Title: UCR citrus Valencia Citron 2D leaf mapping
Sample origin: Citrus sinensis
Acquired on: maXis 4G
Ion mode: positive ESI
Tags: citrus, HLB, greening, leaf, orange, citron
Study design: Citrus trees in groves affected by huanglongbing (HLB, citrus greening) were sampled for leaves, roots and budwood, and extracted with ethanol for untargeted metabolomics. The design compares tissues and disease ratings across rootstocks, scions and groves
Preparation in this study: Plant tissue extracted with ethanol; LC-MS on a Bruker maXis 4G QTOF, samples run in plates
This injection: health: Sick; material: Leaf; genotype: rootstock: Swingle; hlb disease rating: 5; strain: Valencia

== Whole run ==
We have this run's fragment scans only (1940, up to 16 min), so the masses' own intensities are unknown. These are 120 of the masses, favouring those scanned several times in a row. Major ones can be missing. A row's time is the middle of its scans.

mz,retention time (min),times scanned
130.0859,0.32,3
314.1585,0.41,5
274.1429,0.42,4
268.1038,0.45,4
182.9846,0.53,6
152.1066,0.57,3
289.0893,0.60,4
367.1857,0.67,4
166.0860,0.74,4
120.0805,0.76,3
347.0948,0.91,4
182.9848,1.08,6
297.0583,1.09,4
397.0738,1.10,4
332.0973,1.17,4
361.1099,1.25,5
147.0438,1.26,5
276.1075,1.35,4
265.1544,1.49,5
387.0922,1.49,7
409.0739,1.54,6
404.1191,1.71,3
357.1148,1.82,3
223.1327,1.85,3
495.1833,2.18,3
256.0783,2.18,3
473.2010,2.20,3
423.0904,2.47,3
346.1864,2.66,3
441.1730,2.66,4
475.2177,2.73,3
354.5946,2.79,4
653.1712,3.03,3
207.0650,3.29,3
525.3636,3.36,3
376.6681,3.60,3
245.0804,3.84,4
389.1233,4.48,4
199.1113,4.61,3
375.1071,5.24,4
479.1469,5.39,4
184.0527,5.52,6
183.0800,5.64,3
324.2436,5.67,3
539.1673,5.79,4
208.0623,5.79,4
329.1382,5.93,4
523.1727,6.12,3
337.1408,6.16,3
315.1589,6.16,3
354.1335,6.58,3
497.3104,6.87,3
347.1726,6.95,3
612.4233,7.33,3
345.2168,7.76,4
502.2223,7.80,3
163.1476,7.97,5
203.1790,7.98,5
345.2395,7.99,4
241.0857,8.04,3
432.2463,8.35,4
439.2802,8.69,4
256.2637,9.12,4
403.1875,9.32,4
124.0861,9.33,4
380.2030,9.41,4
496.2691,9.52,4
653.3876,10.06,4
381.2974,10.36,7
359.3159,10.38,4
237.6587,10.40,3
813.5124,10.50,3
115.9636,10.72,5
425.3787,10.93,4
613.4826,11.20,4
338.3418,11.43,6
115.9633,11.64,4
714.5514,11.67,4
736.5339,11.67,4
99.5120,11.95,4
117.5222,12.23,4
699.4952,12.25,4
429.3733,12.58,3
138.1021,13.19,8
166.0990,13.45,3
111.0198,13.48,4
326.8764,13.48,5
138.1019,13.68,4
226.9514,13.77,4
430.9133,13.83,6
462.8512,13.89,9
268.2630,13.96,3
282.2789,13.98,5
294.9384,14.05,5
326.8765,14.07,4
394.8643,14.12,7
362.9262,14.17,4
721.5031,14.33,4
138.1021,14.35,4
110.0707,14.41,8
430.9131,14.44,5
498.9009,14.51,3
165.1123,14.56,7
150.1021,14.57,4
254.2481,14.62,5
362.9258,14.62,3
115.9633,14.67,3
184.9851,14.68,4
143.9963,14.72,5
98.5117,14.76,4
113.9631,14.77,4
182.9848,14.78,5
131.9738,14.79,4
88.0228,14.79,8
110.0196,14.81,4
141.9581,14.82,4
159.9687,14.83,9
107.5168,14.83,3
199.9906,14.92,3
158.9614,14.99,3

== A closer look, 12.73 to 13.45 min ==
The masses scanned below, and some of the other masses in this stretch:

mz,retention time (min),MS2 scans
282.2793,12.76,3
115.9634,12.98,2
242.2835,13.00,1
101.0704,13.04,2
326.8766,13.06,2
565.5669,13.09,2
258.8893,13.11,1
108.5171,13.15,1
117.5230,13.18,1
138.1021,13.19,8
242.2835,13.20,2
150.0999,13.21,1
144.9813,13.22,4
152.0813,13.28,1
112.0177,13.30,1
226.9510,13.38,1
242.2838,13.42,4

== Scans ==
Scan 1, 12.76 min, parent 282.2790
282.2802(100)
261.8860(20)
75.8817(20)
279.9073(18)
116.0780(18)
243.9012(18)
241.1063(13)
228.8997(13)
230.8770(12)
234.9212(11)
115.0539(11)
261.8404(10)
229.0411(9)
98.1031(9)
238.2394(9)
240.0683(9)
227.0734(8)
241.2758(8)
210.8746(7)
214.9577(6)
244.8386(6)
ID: Best ion formula, uncertain: C18H36NO+. A better scan would help confirm this.

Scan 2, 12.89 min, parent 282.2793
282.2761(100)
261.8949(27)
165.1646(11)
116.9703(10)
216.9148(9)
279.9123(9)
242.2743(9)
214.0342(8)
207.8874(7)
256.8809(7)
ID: Best ion formula, uncertain: C18H36NO+. A better scan would help confirm this.

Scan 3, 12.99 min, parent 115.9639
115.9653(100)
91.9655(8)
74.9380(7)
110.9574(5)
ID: Likely inorganic or metal-containing ion. (p = 0.80)

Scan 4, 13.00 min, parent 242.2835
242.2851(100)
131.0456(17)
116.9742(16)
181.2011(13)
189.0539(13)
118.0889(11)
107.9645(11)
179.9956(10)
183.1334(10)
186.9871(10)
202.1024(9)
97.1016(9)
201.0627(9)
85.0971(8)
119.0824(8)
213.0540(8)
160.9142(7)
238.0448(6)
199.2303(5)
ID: Best ion formula, uncertain: C16H36N+. A better scan would help confirm this.

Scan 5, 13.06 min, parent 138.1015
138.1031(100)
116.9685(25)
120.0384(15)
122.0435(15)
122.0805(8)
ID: Best ion formula, uncertain: C7H12N3+. A better scan would help confirm this.

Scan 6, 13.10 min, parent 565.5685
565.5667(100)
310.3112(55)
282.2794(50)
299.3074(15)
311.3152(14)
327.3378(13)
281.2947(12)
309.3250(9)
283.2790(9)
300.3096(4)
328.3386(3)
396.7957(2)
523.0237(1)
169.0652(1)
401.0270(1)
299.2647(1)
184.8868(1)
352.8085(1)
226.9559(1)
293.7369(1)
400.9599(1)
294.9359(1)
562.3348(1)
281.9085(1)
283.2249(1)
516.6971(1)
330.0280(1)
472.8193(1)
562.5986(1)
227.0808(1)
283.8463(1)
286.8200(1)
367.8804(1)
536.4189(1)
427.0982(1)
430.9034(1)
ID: [M+H]+ of C36H72N2O2; probably N-[2-(hexadecanoylamino)ethyl]octadecanamide, CCCCCCCCCCCCCCCCCC(=O)NCCNC(=O)CCCCCCCCCCCCCCC or a near isomer. (p = 0.72)

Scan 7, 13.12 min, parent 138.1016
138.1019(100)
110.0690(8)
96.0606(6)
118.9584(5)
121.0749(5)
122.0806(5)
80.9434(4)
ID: Mass differences fit NH3 to 121.0749, C2H4 to 110.0690. Likely formula C7H11N3 ([M+H]+, ion C7H12N3+).

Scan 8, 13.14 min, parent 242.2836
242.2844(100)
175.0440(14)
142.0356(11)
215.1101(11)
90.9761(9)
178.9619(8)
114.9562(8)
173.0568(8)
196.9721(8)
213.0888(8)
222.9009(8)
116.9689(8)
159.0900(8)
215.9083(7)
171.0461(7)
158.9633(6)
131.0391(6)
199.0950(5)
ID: Best ion formula, uncertain: C16H36N+.

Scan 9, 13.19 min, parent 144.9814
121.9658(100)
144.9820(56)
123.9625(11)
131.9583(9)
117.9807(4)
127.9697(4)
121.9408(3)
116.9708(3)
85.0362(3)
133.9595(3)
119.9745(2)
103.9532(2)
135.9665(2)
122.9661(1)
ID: Likely inorganic or metal-containing ion. (p = 0.80)

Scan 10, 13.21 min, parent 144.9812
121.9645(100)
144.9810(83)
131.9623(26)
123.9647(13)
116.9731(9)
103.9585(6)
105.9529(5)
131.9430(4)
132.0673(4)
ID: Likely inorganic or metal-containing ion. (p = 0.80)

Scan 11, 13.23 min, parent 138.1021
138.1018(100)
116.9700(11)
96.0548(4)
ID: Mass differences fit C3H6 to 96.0548. Ion formula C7H12N3+; adduct and structure open. A better scan would help confirm this.

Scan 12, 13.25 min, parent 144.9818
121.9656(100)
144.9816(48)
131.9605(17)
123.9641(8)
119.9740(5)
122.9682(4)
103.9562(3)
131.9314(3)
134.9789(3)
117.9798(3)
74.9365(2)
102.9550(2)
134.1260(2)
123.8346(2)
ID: Likely inorganic or metal-containing ion. (p = 0.80)

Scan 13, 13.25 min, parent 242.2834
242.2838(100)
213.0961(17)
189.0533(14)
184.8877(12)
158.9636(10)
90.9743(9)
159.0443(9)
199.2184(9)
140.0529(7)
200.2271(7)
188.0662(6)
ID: Best ion formula, uncertain: C16H36N+.

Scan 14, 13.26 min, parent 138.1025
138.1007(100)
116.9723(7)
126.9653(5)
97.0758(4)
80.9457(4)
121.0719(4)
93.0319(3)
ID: Ion formula C7H12N3+; adduct and structure open. A better scan would help confirm this.

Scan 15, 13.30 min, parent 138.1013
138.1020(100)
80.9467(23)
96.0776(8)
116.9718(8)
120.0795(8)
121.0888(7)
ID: Ion formula C7H12N3+; adduct and structure open. A better scan would help confirm this.

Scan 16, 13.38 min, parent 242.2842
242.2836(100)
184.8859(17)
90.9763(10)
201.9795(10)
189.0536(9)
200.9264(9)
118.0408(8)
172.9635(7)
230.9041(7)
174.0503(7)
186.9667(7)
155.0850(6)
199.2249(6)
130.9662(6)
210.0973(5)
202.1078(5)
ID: Best ion formula, uncertain: C16H36N+.

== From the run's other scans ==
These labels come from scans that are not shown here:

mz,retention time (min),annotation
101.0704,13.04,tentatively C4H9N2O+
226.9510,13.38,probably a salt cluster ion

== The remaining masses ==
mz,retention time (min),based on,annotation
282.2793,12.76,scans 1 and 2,tentatively C18H36NO+
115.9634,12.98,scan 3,probably an inorganic or metal-containing ion
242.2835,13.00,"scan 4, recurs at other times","tentatively C16H36N+ (perhaps background, or a peak's tail)"
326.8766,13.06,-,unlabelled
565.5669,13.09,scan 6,"likely N-[2-(hexadecanoylamino)ethyl]octadecanamide or an isomer, C36H72N2O2 [M+H]+, usually a lab contaminant"
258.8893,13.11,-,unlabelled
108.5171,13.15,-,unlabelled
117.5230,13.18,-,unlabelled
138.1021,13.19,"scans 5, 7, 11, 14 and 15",probably C7H11N3 [M+H]+
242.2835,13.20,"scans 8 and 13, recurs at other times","tentatively C16H36N+ (perhaps background, or a peak's tail)"
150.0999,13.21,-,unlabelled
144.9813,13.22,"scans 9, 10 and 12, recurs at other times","probably an inorganic or metal-containing ion (perhaps background, or a peak's tail)"
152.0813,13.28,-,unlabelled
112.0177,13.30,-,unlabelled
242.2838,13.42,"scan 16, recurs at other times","tentatively C16H36N+ (perhaps background, or a peak's tail)"